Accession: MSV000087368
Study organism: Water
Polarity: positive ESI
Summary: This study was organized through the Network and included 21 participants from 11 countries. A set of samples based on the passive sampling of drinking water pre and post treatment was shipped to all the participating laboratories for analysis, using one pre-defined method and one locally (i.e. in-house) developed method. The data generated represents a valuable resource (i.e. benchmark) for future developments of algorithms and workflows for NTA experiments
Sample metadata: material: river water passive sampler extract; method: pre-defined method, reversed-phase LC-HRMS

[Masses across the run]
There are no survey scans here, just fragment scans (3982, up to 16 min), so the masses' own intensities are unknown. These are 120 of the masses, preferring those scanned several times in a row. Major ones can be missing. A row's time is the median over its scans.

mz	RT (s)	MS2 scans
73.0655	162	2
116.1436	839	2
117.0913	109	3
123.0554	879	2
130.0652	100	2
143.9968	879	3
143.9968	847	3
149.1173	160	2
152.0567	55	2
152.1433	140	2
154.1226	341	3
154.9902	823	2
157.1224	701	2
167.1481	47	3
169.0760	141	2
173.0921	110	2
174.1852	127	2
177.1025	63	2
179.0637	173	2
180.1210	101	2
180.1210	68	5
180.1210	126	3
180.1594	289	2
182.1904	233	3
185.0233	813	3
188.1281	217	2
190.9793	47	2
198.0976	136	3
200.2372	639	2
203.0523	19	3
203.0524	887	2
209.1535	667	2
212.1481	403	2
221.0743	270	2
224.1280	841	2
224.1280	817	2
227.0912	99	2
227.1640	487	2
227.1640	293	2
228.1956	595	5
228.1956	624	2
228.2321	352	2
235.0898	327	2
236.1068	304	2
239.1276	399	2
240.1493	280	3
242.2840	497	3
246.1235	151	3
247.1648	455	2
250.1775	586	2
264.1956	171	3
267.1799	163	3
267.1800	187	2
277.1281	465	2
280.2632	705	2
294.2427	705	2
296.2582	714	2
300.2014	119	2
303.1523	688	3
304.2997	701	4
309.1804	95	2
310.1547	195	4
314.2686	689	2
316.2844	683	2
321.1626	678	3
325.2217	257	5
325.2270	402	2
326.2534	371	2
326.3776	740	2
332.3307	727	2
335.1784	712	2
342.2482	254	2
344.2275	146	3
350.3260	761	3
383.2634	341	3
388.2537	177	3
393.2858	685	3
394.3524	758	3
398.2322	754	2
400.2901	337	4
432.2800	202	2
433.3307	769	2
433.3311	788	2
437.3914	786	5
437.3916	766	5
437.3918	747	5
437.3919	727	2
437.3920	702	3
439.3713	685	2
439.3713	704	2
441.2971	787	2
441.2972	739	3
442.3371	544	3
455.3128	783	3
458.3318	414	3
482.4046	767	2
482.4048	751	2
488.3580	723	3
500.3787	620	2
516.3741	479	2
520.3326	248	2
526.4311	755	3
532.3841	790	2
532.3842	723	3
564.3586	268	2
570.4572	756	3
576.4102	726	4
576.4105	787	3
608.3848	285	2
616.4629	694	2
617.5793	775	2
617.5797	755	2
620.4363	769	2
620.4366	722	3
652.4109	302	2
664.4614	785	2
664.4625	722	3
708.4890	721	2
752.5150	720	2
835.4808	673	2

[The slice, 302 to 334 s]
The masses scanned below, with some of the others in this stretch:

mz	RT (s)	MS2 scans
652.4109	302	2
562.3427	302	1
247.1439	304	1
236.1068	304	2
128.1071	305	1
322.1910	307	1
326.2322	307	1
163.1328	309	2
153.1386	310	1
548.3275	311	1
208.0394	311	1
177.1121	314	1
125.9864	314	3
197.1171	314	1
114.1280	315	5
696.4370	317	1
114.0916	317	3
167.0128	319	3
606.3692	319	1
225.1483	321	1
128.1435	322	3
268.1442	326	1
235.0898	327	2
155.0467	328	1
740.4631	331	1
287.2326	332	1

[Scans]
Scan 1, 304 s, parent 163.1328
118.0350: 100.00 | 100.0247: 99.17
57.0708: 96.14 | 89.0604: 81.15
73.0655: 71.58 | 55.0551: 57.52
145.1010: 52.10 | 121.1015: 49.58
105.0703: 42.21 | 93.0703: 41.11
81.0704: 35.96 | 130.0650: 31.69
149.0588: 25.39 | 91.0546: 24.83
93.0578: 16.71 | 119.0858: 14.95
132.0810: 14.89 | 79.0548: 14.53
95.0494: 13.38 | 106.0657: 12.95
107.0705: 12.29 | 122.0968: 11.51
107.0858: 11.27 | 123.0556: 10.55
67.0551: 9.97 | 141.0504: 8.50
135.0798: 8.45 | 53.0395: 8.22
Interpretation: Ion formula probably C8H19O3+.

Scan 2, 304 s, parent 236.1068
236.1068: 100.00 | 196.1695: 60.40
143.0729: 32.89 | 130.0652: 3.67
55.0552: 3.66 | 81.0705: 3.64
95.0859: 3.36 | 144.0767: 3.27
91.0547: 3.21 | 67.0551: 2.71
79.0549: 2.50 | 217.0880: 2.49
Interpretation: Ion C16H14NO+, likely [M+H]+ of C16H13NO; structure open.

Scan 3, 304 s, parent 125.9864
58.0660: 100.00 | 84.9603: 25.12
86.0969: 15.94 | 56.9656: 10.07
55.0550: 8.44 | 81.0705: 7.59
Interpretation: Unassigned.

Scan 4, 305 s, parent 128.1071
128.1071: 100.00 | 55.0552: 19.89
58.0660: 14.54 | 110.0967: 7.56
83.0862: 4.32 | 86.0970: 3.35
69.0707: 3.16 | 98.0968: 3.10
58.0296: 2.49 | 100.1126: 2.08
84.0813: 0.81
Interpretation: Ion C7H14NO+, likely [M+H]+ of C7H13NO; structure open.
Peak assignments: 55.0552 C4H7+ (C3H7NO lost) | 58.0296 C2H4NO+ (C5H10 lost) | 58.0660 C3H8N+ (C4H6O lost) | 69.0707 C5H9+ (C2H5NO lost) | 83.0862 C6H11+ (CH3NO lost) | 84.0813 C5H10N+ (C2H4O lost) | 86.0970 C5H12N+ (C2H2O lost) | 98.0968 C6H12N+ (CH2O lost) | 100.1126 C6H14N+ (CO lost) | 110.0967 C7H12N+ (H2O lost) | 128.1071 C7H14NO+ (precursor)
Chance of each structure for C7H13NO [M+H]+: azepane-1-carbaldehyde, O=CN1CCCCCC1: 0.07 | azocan-2-one, O=C1CCCCCCN1: 0.03 | something else: 0.90

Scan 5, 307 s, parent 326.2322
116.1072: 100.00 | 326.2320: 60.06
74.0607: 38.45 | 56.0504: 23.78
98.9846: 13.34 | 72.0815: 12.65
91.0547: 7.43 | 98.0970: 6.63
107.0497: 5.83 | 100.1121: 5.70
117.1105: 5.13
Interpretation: Neutral formula C18H31NO4 ([M+H]+); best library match Bisoprolol, SMILES CC(C)NCC(O)COc1ccc(COCCOC(C)C)cc1. (Benzene and substituted derivatives).
Peak assignments: 56.0504 C3H6N+ | 72.0815 C4H10N+ (piece *CNC(C)C) | 74.0607 C3H8NO+ | 91.0547 C7H7+ benzyl/tropylium | 98.0970 C6H12N+ | 100.1121 C6H14N+ | 107.0497 C7H7O+ hydroxybenzyl | 116.1072 C6H14NO+ (piece *CC(O)CNC(C)C) | 326.2320 C18H32NO4+ (precursor)

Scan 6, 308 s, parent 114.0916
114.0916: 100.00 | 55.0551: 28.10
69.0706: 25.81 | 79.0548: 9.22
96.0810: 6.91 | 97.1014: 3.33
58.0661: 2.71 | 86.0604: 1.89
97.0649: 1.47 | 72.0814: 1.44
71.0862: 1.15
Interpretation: Tentatively Caprolactam, OC1=NCCCCC1 (C6H11NO, [M+H]+).
Peak assignments: 55.0551 C4H7+ (C2H5NO lost) | 58.0661 C3H8N+ (C3H4O lost) | 69.0706 C5H9+ (CH3NO lost) | 71.0862 C5H11+ (HNCO lost) | 72.0814 C4H10N+ (C2H2O lost) | 79.0548 C6H7+ (H2O + NH3 lost) | 86.0604 C4H8NO+ (C2H4 lost) | 96.0810 C6H10N+ (H2O lost) | 97.0649 C6H9O+ (NH3 lost) | 114.0916 C6H12NO+ (precursor)
Chance of each structure for C6H11NO [M+H]+: Caprolactam, OC1=NCCCCC1: 0.54 | Cyclohexanone oxime, ON=C1CCCCC1: 0.07 | something else: 0.39

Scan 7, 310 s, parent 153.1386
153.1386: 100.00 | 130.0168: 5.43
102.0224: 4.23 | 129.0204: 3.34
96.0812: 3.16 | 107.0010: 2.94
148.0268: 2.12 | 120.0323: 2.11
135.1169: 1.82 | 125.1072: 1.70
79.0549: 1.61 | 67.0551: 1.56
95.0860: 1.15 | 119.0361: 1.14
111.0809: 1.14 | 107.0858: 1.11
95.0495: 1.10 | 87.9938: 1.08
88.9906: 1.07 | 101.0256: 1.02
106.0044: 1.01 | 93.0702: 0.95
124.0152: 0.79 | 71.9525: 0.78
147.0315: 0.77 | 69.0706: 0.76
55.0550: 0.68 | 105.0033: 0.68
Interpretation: Ion formula probably C9H17N2+.

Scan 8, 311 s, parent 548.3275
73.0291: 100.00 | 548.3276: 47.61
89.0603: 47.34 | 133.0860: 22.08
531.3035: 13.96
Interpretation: Ion C23H50NO13+, likely [M+NH4]+ of C23H46O13; structure open.
Peak assignments: 73.0291 C3H5O2+ | 89.0603 C4H9O2+ | 133.0860 C6H13O3+ | 531.3035 C23H47O13+ (NH3 lost) | 548.3276 C23H50NO13+ (precursor)
Chance of each structure for C23H46O13 [M+NH4]+: O=COCCOCCOCCOCCOCCOCCOCCOCCOCCOCCOCCO (in silico): 0.20 | something else: 0.80

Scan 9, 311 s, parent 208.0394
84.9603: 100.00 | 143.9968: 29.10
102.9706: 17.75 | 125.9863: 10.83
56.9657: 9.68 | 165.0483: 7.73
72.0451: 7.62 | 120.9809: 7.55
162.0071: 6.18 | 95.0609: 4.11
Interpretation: Reads as inorganic or metal-containing ion.

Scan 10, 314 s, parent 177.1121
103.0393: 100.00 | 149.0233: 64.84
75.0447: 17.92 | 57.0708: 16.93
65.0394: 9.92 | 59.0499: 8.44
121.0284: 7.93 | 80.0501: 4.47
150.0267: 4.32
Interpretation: Ion formula probably C8H17O4+. May be an in-source fragment.
Peak assignments: 57.0708 C4H9+ (C4H8O4 lost) | 59.0499 C3H7O+ (C5H10O3 lost) | 65.0394 C5H5+ | 75.0447 C3H7O2+ (C5H10O2 lost) | 103.0393 C4H7O3+ (C4H10O lost)

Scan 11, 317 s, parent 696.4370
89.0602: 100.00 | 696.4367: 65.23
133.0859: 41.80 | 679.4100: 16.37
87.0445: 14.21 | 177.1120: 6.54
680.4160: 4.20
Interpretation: [M+NH4]+ of C30H62O16, probably HO-PEG15-OH, OCCOCCOCCOCCOCCOCCOCCOCCOCCOCCOCCOCCOCCOCCOCCO. Class: Organooxygen compounds.
Peak assignments: 87.0445 C4H7O2+ | 89.0602 C4H9O2+ (piece *CCOCCO) | 133.0859 C6H13O3+ (piece *CCOCCOCCO) | 177.1120 C8H17O4+ (piece *CCOCCOCCOCCO) | 696.4367 C30H66NO16+ (precursor)
Chance of each structure for C30H62O16 [M+NH4]+: HO-PEG15-OH, OCCOCCOCCOCCOCCOCCOCCOCCOCCOCCOCCOCCOCCOCCOCCO: 0.88 | something else: 0.12

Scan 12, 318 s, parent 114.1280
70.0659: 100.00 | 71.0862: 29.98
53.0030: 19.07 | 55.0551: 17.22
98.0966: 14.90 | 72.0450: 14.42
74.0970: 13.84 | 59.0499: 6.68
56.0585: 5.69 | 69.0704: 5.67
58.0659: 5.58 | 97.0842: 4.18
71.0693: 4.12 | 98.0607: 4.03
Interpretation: Ion formula probably C7H16N+.
Peak assignments: 55.0551 C4H7+ (C3H9N lost) | 58.0659 C3H8N+ (C4H8 lost) | 69.0704 C5H9+ (C2H7N lost) | 70.0659 C4H8N+ (C3H8 lost) | 71.0862 C5H11+ (C2H5N lost) | 74.0970 C4H12N+ (C3H4 lost) | 98.0966 C6H12N+ (CH4 lost)

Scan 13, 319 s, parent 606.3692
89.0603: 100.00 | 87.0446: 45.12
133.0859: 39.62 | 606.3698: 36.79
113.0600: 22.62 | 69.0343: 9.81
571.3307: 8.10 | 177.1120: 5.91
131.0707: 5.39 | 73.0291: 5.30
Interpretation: Ion C26H56NO14+, likely [M+NH4]+ of C26H52O14; structure open.
Peak assignments: 69.0343 C4H5O+ | 73.0291 C3H5O2+ | 87.0446 C4H7O2+ | 89.0603 C4H9O2+ | 113.0600 C6H9O2+ | 131.0707 C6H11O3+ | 133.0859 C6H13O3+ | 177.1120 C8H17O4+ | 606.3698 C26H56NO14+ (precursor)
Chance of each structure for C26H52O14 [M+NH4]+: COC(=O)CCOCCOCCOCCOCCOCCOCCOCCOCCOCCOCCOCCO: 0.27 | OCCOCCOCCOCCOCCOCCOC=COCCOCCOCCOCCOCCOCCO (in silico): 0.04 | CC(=O)OCCOCCOCCOCCOCCOCCOCCOCCOCCOCCOCCOCCO (in silico): 0.03 | something else: 0.66

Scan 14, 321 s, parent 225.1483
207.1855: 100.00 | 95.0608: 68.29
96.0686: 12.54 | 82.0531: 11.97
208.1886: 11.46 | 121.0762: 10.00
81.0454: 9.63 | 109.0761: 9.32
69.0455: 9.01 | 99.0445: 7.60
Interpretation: Ion formula probably C13H21O3+. This spectrum alone may not be enough to confirm it. Much of the strong signal is not assigned to this ion.

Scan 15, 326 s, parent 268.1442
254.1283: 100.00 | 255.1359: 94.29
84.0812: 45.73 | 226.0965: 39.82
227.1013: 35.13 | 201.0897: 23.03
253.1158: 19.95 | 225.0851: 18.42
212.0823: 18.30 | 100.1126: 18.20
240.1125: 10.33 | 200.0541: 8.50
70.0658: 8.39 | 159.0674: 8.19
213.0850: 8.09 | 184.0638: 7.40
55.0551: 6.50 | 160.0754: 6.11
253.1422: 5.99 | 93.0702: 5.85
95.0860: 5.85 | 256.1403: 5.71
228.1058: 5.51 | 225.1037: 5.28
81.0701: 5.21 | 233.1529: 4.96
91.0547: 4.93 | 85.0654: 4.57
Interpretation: Ion formula probably C16H18N3O+.

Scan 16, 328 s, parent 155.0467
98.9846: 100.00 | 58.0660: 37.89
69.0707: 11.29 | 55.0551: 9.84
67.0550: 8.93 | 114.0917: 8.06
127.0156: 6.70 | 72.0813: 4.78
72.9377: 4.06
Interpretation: [M+H]+ of C4H11O4P, probably Diethyl hydrogen phosphate, CCOP(=O)(O)OCC. Class: Organic phosphoric acids and derivatives.
Peak assignments: 55.0551 C4H7+ | 98.9846 H4O4P+ (C4H8 lost) | 127.0156 C2H8O4P+ (C2H4 lost)
Chance of each structure for C4H11O4P [M+H]+: Diethyl hydrogen phosphate, CCOP(=O)(O)OCC: 0.81 | something else: 0.19

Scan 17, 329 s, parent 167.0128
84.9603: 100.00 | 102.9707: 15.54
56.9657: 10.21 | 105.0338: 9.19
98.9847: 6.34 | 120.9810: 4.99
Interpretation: Reads as inorganic or metal-containing ion.

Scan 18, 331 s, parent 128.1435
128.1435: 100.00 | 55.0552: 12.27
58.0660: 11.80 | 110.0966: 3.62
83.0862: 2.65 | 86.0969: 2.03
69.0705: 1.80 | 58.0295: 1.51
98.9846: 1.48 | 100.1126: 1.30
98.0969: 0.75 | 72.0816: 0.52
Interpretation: Ion C8H18N+, likely [M+H]+ of C8H17N; structure open.
Peak assignments: 55.0552 C4H7+ (C4H11N lost) | 58.0660 C3H8N+ (C5H10 lost) | 69.0705 C5H9+ (C3H9N lost) | 72.0816 C4H10N+ (C4H8 lost) | 83.0862 C6H11+ (C2H7N lost) | 86.0969 C5H12N+ (C3H6 lost) | 98.0969 C6H12N+ (C2H6 lost) | 100.1126 C6H14N+ (C2H4 lost) | 128.1435 C8H18N+ (precursor)
Chance of each structure for C8H17N [M+H]+: N-ethylhex-2-en-1-amine, CCCC=CCNCC: 0.21 | N-Ethyl-hexahydro-1H-azepine, CCN1CCCCCC1: 0.05 | N-Ethylcyclohexylamine, CCNC1CCCCC1: 0.03 | something else: 0.71

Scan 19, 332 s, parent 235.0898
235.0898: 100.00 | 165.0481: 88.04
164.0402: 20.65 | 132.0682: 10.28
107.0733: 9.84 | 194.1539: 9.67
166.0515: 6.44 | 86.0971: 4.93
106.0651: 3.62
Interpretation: Ion formula probably C12H15N2OS+.
Peak assignments: 106.0651 C7H8N+ (C5H7NOS lost) | 107.0733 C7H9N+• | 132.0682 C8H8N2+• | 164.0402 C8H8N2S+• | 165.0481 C8H9N2S+ (C4H6O lost) | 235.0898 C12H15N2OS+ (precursor)
Chance of each structure for C12H14N2OS [M+H]+: 3-[(6-methyl-1H-benzimidazol-2-yl)sulfanyl]butan-2-one, CC(=O)C(C)Sc1nc2ccc(C)cc2[nH]1: 0.37 | something else: 0.63

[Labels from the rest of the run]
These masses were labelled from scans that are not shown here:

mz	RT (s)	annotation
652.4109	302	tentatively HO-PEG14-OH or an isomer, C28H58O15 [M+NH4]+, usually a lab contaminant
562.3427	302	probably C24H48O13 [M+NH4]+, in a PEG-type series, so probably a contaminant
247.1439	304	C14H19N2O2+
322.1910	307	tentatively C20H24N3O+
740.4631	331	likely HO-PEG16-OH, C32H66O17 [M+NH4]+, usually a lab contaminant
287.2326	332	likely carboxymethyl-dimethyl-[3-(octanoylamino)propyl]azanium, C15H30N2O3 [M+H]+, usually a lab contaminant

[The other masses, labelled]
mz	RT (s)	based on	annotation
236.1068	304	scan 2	probably C16H13NO [M+H]+
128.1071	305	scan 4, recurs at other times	probably C7H13NO [M+H]+ (perhaps background, or a peak's tail)
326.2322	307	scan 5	putatively Bisoprolol, C18H31NO4 [M+H]+
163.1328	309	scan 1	tentatively C8H19O3+
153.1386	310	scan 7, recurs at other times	tentatively C9H17N2+ (perhaps background, or a peak's tail)
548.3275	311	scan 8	probably C23H46O13 [M+NH4]+, in a PEG-type series, so probably a contaminant
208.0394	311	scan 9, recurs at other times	probably an inorganic or metal-containing ion (perhaps background, or a peak's tail)
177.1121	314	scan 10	tentatively C8H17O4+
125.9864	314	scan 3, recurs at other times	no label (perhaps background, or a peak's tail)
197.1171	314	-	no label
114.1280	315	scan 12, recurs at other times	tentatively C7H16N+ (perhaps background, or a peak's tail)
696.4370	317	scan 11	likely HO-PEG15-OH, C30H62O16 [M+NH4]+, usually a lab contaminant
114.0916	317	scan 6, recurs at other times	tentatively Caprolactam, C6H11NO [M+H]+, usually a lab contaminant (perhaps background, or a peak's tail)
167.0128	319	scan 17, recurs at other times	probably an inorganic or metal-containing ion (perhaps background, or a peak's tail)
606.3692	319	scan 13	probably C26H52O14 [M+NH4]+, in a PEG-type series, so probably a contaminant
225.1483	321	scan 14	tentatively C13H21O3+ (the spectrum may be mixed)
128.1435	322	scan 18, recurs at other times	probably C8H17N [M+H]+ (perhaps background, or a peak's tail)
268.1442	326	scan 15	tentatively C16H18N3O+
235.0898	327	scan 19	tentatively C12H15N2OS+
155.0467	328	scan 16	likely Diethyl hydrogen phosphate, C4H11O4P [M+H]+, usually a lab contaminant